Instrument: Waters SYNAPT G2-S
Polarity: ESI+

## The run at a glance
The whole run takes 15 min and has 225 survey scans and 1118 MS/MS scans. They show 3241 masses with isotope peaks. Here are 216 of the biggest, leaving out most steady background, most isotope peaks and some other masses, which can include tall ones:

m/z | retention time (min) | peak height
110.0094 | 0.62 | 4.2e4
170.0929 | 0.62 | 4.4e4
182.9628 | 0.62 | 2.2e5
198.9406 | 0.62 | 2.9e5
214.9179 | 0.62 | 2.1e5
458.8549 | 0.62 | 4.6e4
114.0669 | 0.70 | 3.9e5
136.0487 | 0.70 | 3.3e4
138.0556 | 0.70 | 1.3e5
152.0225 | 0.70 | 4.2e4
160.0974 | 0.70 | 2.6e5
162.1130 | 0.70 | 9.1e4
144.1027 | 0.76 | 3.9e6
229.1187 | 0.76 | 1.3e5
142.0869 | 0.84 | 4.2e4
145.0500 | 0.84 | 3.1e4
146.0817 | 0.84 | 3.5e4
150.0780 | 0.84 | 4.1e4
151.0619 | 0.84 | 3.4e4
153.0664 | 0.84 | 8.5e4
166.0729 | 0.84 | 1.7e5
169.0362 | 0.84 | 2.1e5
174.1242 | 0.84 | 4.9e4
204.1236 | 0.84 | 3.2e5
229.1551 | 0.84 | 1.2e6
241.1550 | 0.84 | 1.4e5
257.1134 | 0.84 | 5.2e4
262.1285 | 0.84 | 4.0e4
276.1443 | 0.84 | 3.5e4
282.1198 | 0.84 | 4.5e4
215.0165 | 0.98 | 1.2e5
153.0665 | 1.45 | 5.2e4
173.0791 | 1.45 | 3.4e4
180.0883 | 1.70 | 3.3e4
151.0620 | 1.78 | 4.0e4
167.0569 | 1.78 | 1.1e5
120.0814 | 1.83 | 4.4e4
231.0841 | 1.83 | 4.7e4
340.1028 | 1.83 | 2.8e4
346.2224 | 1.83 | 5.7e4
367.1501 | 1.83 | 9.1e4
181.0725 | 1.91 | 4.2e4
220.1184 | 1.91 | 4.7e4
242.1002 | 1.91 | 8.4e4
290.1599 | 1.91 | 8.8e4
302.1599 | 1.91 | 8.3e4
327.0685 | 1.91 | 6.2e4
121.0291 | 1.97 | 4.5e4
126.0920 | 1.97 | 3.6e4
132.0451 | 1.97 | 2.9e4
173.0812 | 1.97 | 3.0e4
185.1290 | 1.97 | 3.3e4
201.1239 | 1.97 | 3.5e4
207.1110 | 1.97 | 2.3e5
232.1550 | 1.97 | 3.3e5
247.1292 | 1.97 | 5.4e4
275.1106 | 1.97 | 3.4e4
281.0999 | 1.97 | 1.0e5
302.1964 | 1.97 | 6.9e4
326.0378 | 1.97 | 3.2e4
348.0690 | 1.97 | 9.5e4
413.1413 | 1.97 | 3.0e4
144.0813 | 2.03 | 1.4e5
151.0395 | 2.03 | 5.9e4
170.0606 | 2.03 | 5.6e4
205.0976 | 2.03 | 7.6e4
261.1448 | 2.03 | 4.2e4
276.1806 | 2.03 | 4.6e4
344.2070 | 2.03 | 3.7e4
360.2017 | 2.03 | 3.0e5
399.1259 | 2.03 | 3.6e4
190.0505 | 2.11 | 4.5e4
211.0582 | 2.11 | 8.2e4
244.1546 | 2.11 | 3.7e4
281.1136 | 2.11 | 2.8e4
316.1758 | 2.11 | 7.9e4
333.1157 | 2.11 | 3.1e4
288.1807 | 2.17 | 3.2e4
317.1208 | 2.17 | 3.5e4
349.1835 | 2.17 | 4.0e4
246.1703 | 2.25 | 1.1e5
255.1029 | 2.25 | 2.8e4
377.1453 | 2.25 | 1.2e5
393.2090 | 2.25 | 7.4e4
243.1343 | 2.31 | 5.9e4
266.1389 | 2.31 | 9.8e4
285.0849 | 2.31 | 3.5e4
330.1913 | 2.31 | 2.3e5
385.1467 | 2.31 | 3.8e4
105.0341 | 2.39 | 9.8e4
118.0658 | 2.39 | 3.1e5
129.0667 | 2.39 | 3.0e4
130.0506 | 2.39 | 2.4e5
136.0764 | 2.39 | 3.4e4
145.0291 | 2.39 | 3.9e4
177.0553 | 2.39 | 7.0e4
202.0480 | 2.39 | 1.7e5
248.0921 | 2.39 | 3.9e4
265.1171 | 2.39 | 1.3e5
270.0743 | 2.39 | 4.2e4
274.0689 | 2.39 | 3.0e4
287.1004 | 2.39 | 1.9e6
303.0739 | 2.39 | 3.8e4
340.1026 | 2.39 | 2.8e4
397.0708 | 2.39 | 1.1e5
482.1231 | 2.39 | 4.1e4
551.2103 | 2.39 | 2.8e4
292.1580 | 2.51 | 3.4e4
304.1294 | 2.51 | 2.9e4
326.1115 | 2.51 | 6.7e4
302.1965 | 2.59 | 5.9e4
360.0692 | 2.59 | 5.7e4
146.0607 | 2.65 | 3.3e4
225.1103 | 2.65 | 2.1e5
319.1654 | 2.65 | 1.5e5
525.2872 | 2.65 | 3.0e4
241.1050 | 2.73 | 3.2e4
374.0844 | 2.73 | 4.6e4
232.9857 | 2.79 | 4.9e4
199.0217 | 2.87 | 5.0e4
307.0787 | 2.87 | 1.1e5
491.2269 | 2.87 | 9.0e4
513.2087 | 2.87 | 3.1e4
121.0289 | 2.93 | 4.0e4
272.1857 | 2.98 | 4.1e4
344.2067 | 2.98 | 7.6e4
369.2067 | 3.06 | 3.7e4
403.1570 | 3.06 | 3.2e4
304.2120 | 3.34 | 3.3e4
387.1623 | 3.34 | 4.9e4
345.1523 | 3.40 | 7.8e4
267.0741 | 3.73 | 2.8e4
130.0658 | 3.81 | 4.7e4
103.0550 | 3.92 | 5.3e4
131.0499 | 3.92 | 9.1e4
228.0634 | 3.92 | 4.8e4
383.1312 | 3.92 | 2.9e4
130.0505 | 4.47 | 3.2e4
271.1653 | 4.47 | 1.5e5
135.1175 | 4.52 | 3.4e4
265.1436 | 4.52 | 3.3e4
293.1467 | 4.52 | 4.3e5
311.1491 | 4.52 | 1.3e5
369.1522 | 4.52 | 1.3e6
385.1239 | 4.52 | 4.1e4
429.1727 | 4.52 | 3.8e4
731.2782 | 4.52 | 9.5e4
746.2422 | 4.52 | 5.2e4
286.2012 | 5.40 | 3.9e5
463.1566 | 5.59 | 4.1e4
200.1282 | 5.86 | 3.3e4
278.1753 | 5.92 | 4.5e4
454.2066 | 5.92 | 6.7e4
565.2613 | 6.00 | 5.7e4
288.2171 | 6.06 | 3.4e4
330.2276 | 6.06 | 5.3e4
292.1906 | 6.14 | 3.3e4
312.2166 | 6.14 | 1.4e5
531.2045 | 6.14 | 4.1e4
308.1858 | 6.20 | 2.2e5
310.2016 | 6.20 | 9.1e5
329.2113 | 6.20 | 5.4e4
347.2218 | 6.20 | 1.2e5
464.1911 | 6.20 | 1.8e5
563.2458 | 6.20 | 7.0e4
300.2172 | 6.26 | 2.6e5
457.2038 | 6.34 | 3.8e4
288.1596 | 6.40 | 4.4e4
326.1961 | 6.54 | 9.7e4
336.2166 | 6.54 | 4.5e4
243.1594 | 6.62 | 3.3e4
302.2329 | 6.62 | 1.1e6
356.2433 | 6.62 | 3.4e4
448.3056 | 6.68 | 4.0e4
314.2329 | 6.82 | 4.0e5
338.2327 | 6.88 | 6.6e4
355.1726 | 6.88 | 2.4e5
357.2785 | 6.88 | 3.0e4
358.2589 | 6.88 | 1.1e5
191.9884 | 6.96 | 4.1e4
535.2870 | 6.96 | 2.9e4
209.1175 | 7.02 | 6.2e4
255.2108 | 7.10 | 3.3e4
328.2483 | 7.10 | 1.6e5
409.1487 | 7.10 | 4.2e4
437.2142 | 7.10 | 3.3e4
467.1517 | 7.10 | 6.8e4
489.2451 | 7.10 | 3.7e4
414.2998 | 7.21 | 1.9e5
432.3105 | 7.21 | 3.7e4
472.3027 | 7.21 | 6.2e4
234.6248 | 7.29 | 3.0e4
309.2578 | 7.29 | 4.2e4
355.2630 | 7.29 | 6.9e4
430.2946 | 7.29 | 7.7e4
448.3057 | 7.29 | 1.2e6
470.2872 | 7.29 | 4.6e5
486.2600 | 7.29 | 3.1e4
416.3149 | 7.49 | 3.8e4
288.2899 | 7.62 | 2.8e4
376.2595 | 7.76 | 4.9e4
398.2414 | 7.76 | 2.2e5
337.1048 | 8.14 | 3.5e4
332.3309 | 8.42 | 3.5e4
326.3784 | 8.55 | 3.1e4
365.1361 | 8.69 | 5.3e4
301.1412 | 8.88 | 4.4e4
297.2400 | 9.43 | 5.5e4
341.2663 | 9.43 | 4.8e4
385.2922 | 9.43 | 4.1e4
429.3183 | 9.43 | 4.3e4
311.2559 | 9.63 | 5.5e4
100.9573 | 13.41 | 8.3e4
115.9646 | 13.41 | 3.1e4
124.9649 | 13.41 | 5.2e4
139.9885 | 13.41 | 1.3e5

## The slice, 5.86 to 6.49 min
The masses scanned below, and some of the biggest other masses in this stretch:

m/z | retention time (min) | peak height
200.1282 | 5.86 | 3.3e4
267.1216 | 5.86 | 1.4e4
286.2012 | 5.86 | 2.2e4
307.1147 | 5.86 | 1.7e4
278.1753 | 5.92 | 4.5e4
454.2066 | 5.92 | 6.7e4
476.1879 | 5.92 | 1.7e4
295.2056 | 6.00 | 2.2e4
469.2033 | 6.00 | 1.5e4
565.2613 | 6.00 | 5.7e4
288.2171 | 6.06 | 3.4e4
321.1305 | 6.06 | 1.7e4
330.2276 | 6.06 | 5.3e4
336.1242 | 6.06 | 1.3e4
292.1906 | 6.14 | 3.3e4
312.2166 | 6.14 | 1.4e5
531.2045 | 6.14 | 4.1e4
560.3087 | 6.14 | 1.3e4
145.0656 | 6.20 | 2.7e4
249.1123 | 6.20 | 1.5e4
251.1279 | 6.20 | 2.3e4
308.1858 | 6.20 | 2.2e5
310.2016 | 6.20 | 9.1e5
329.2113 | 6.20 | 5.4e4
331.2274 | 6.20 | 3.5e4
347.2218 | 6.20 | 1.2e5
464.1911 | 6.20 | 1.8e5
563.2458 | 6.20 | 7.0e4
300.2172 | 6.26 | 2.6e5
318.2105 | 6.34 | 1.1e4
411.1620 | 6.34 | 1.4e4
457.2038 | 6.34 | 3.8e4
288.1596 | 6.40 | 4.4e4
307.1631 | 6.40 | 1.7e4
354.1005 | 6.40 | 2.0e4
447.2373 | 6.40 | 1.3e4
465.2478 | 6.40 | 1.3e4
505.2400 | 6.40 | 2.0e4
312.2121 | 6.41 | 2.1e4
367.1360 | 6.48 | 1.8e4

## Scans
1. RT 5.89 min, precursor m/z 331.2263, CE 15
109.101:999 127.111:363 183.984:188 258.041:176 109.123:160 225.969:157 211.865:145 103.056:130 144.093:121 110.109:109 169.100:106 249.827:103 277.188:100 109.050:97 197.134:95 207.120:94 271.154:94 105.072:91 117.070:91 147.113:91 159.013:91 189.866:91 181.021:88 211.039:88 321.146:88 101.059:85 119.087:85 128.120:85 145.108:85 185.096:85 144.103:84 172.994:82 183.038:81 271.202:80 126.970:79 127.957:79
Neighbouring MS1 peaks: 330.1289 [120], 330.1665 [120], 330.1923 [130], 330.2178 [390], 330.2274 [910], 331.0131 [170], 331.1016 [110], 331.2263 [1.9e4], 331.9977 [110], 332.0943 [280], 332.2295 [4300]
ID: Tentative composition C21H31O3+. Confidence 0.82.
Fragment ions:
- 197.134: C15H17+
- 185.096: C13H13O+
- 127.111: C8H15O+
- 117.070: C9H9+
- 109.101: C8H13+
- 101.059: C5H9O2+

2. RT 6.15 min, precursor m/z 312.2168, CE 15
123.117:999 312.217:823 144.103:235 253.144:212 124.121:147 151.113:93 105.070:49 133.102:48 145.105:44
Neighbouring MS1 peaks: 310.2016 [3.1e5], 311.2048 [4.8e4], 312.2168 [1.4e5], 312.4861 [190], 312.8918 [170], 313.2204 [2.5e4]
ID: The ion is C17H30NO4+. Confidence 0.93.
Fragment ions:
- 312.217: C17H30NO4+ (precursor)
- 253.144: C14H21O4+ loss of C3H9N
- 151.113: C10H15O+
- 144.103: C7H14NO2+
- 133.102: C10H13+
- 123.117: C9H15+
- 105.070: C8H9+
Candidates for C17H29NO4 [M+H]+, with the chance of each:
- CC(C)=CCCC(C)=CC(=O)OC(CC(=O)[O-])C[N+](C)(C)C (23%)
- none of these (77%)

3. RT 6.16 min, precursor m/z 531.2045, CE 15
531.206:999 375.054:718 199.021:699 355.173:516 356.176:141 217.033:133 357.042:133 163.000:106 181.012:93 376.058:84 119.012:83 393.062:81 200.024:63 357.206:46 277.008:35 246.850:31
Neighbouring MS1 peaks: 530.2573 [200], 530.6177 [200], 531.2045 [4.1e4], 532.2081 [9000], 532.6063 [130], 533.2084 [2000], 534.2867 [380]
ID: Likely formula C22H36O13 ([M+Na]+, ion C22H36NaO13+). Confidence 0.97.
Fragment ions:
- 531.206: C22H36NaO13+ (precursor)
- 393.062: C12H18NaO13+
- 375.054: C12H16NaO12+
- 357.206: C20H30NaO4+
- 357.042: C12H14NaO11+
- 355.173: C16H28NaO7+
- 199.021: C6H8NaO6+
- 163.000: C6H4NaO4+

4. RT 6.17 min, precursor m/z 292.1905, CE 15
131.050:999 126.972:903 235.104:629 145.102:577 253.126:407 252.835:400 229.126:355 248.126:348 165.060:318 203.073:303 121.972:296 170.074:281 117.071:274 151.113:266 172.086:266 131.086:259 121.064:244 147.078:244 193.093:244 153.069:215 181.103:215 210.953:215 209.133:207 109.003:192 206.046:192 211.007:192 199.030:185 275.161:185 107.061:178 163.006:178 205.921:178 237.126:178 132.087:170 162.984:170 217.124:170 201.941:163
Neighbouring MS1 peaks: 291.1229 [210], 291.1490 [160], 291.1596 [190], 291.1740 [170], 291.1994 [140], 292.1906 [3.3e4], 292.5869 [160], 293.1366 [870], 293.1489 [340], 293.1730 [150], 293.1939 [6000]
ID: The ion is C17H26NO3+. Some main peaks are unassigned, so the spectrum may be mixed.

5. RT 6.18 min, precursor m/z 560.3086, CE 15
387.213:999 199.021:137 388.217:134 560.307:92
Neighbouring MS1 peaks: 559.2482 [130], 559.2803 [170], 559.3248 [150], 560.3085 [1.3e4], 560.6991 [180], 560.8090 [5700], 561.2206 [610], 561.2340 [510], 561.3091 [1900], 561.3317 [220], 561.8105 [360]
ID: Tentative composition C27H46NO11+. Another ion of the same compound would help confirm this. Confidence 0.54.

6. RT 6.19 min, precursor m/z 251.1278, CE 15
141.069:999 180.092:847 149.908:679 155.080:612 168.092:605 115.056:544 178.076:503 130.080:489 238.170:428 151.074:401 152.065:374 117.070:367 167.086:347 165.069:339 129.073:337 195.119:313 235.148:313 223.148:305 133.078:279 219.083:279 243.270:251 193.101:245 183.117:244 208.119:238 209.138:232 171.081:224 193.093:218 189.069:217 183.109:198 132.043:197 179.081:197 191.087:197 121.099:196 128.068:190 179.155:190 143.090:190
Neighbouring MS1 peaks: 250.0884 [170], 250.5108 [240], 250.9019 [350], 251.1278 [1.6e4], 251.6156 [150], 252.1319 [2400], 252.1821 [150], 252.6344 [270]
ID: Tentative composition C14H19O4+. Some main peaks are unassigned, so the spectrum may be mixed.

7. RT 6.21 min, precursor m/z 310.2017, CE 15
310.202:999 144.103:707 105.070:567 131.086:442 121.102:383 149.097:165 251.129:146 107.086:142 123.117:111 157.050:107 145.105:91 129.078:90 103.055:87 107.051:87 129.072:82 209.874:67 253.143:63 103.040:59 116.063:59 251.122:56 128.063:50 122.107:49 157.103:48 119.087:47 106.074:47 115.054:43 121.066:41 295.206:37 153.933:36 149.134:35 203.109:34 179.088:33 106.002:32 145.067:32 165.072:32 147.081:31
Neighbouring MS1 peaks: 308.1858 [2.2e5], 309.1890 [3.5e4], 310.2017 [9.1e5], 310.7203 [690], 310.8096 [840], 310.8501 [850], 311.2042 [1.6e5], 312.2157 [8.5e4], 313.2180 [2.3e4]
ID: A weak lead: CAR 10:3, C17H27NO4, [M+H]+. Confidence 0.55.
Fragment ions:
- 310.202: C17H28NO4+ (precursor)
- 253.143: C14H21O4+ loss of C3H7N
- 251.129: C14H19O4+ loss of C3H9N
- 157.050: C7H9O4+
- 149.134: C11H17+
- 149.097: C10H13O+
- 147.081: C10H11O+
- 144.103: C7H14NO2+
- 131.086: C10H11+
- 123.117: C9H15+
- 121.102: C9H13+
- 121.066: C8H9O+
- 119.087: C9H11+
- 115.054: C9H7+
- 107.086: C8H11+
- 105.070: C8H9+
- 103.055: C8H7+
- 103.040: C4H7O3+

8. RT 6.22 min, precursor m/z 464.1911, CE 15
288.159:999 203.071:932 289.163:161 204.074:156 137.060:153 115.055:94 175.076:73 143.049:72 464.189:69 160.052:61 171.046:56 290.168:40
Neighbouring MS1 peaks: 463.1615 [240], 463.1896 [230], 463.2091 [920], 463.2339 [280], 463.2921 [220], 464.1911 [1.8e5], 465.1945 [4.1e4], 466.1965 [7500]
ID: Likely formula C23H29NO9 ([M+H]+, ion C23H30NO9+). Confidence 0.96.
Fragment ions:
- 464.189: C23H30NO9+ (precursor)
- 288.159: C17H22NO3+
- 203.071: C12H11O3+
- 175.076: C11H11O2+
- 171.046: C11H7O2+
- 143.049: C10H7O+
- 137.060: C8H9O2+
- 115.055: C9H7+
Candidates for C23H29NO9 [M+H]+, with the chance of each:
- COc1cc(C=CC=CC(=O)N2CCCCC2)ccc1OC1OC(C(=O)O)C(O)C(O)C1O (in silico) (21%)
- COc1ccc(C=CC=CC(=O)N2CCCCC2)cc1OC1OC(C(=O)O)C(O)C(O)C1O (in silico) (3%)
- none of these (76%)

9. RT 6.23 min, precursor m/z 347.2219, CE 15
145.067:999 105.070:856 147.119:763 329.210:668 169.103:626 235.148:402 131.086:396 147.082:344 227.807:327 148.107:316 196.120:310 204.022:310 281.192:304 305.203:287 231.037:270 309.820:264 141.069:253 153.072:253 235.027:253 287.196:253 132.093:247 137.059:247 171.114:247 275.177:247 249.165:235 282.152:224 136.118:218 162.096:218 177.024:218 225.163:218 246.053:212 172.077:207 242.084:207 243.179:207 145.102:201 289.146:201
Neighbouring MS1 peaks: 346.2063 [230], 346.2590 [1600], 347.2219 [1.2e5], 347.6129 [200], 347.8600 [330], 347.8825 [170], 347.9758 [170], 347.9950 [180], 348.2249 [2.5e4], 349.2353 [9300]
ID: Tentative composition C21H31O4+. Some main peaks are unassigned, so the spectrum may be mixed.

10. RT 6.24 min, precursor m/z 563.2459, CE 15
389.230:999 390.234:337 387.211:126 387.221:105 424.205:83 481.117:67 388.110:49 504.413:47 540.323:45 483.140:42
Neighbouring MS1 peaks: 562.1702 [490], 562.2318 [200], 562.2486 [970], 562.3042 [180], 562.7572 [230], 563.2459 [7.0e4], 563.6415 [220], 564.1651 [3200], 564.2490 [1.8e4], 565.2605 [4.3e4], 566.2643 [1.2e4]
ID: Tentative composition C27H40NaO11+. Confidence 0.54.
Fragment ions:
- 387.221: C16H35O10+

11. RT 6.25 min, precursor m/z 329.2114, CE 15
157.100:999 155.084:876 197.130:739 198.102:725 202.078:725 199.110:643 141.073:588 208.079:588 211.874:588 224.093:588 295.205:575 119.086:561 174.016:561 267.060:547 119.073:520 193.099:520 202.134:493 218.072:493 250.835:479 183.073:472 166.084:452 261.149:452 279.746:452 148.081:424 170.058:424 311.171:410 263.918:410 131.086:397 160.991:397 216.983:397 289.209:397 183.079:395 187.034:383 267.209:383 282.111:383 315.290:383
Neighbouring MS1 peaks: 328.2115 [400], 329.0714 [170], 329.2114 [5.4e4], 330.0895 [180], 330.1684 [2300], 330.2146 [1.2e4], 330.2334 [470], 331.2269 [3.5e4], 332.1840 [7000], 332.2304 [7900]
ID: Elutes with scan 9, which has this ion among its fragments, so it may be a piece broken off in the ion source. Without that clue: Tentative composition C21H29O3+. Some main peaks are unassigned, so the spectrum may be mixed.

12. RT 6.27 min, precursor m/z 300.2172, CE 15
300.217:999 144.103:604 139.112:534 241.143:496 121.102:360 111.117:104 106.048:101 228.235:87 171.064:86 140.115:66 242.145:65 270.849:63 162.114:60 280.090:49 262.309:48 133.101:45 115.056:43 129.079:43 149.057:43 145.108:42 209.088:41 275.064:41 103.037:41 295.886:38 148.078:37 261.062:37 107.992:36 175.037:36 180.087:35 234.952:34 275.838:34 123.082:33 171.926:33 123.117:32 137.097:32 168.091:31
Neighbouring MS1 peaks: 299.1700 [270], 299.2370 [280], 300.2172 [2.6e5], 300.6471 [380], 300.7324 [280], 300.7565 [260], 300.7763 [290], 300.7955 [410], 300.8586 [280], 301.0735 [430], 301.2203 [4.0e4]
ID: The ion is C16H30NO4+. Confidence 1.00.
Fragment ions:
- 300.217: C16H30NO4+ (precursor)
- 241.143: C13H21O4+ loss of C3H9N
- 171.064: C8H11O4+
- 162.114: C7H16NO3+
- 144.103: C7H14NO2+
- 139.112: C9H15O+
- 137.097: C9H13O+
- 133.101: C10H13+
- 123.117: C9H15+
- 121.102: C9H13+
- 111.117: C8H15+

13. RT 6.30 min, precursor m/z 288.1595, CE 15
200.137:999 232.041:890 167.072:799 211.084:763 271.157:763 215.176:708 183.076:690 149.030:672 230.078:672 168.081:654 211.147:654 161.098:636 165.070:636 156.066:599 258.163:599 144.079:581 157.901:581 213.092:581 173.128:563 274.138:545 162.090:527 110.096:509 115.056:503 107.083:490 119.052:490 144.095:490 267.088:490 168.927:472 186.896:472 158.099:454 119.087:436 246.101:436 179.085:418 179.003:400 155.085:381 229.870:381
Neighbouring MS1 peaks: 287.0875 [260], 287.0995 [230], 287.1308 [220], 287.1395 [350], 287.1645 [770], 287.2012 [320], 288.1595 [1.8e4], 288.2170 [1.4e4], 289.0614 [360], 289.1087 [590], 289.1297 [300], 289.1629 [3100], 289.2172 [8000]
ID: Tentative composition C17H22NO3+. Some main peaks are unassigned, so the spectrum may be mixed.

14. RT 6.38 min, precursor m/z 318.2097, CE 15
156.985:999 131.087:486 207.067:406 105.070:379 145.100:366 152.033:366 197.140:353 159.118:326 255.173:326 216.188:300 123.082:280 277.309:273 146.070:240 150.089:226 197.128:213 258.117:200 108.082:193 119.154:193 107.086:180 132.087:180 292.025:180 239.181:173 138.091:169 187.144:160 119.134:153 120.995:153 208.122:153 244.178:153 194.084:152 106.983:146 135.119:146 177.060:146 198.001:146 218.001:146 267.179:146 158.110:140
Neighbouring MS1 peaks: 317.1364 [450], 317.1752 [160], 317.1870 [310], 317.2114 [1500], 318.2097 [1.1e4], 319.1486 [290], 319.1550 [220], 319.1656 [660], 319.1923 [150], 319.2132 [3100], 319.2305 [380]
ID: Low-mass fragments fit 159.118 C12H15+, 131.087 C10H11+, 108.082 C7H10N+, 107.086 C8H11+, 105.070 C8H9+.

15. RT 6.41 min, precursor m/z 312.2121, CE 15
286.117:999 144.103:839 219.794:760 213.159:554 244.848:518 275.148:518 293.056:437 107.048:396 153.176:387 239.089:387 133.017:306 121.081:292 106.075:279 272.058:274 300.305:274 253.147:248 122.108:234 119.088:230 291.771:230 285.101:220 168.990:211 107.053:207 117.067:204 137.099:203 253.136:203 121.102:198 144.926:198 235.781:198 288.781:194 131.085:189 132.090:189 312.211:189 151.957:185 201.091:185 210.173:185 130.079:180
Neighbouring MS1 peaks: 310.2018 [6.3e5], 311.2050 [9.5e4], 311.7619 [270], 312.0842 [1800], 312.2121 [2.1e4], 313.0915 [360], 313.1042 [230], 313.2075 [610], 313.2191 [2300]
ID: Low-mass fragments fit 121.102 C9H13+.

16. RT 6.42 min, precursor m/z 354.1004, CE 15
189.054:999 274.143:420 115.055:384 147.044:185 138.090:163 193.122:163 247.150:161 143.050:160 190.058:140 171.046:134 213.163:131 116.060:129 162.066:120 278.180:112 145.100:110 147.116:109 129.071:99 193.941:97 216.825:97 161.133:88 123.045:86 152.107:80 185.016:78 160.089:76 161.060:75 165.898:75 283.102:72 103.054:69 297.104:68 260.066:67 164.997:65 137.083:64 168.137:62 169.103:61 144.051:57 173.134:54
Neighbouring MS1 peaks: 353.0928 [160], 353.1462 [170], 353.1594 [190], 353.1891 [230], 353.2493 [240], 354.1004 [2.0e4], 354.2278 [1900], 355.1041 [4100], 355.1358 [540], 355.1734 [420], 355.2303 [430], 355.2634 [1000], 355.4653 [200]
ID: Tentative composition C16H20NO6S+. Confidence 0.54.
Fragment ions:
- 283.102: C14H19O4S+ loss of C2HNO2
- 274.143: C16H20NO3+ loss of SO3
- 193.122: C12H17O2+
- 189.054: C11H9O3+
- 161.133: C12H17+
- 161.060: C10H9O2+
- 152.107: C9H14NO+
- 147.116: C11H15+
- 147.044: C9H7O2+
- 145.100: C11H13+
- 143.050: C10H7O+
- 129.071: C10H9+
- 123.045: C7H7O2+
- 115.055: C9H7+
- 103.054: C8H7+

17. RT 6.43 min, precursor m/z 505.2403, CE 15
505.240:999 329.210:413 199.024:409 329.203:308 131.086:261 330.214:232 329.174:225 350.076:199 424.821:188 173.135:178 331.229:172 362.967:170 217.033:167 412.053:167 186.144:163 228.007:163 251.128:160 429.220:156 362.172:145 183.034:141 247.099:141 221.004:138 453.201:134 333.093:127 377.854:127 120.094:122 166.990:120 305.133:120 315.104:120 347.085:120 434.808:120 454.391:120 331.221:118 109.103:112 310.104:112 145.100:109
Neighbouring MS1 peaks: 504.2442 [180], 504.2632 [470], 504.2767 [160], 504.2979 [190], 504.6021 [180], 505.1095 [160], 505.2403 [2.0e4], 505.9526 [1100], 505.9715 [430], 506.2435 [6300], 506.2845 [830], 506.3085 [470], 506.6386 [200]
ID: Tentative composition C25H38NaO9+. Confidence 0.57.
Fragment ions:
- 505.240: C25H38NaO9+ (precursor)
- 333.093: C15H18NaO7+
- 331.229: C21H31O3+
- 315.104: C12H20NaO8+
- 221.004: C8H6NaO6+
- 199.024: C8H7O6+
- 131.086: C10H11+

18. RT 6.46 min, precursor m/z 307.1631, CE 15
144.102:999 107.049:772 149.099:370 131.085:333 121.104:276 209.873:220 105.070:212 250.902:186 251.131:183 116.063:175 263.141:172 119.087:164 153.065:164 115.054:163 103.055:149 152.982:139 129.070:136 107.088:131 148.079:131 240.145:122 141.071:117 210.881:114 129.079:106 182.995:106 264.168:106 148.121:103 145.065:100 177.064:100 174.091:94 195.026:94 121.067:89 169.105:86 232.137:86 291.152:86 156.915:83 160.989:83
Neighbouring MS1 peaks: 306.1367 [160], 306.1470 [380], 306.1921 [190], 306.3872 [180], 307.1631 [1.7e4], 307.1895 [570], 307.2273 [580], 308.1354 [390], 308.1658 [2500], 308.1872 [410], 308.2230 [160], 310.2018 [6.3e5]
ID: Low-mass fragments fit 129.070 C10H9+, 115.054 C9H7+, 105.070 C8H9+, 103.055 C8H7+.

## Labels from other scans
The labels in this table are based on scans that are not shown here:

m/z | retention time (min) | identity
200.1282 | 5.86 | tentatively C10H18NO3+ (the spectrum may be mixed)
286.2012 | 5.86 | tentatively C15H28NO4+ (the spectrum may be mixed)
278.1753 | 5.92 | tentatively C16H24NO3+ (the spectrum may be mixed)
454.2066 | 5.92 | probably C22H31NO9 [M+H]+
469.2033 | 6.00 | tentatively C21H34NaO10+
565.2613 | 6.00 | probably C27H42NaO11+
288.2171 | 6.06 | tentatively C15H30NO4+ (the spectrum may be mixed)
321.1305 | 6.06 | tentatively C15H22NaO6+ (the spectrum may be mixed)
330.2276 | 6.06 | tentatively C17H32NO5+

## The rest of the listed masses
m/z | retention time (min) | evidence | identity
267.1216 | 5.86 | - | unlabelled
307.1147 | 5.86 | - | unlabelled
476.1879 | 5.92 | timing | probably [M+Na]+ of the molecule that gives 454.2066 (C22H31NO9)
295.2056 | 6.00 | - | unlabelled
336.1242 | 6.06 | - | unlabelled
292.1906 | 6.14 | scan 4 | probably C17H26NO3+ (the spectrum may be mixed)
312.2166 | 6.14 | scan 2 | C17H30NO4+
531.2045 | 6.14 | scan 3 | probably C22H36O13 [M+Na]+
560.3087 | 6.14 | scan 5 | tentatively C27H46NO11+
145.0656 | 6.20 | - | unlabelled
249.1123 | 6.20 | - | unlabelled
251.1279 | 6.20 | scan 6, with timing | C14H19O4+, probably an in-source fragment of the molecule that gives 310.2016 (tentatively CAR 10:3)
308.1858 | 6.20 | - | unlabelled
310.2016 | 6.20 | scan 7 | tentatively CAR 10:3, C17H27NO4 [M+H]+
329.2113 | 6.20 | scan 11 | tentatively C21H29O3+ (the spectrum may be mixed)
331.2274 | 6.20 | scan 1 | tentatively C21H31O3+
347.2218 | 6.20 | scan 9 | tentatively C21H31O4+ (the spectrum may be mixed)
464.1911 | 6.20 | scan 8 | probably C23H29NO9 [M+H]+
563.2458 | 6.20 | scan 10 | tentatively C27H40NaO11+
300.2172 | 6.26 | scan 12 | C16H30NO4+
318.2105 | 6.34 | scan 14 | unlabelled
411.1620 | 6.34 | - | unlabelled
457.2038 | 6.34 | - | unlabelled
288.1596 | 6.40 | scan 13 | tentatively C17H22NO3+ (the spectrum may be mixed)
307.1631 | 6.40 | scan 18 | unlabelled
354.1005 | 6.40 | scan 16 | tentatively C16H20NO6S+
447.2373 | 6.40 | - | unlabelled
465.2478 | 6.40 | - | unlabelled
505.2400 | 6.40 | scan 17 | tentatively C25H38NaO9+
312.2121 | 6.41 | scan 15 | unlabelled
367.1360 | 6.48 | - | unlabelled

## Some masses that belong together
- At 5.92 min, 2 masses probably come from one molecule, C22H31NO9: 454.2066 [M+H]+ and 476.1879 [M+Na]+.
- At 6.20 min, 2 masses probably come from one molecule, tentatively CAR 10:3 (C17H27NO4): 310.2016 [M+H]+ and 251.1279 fragment.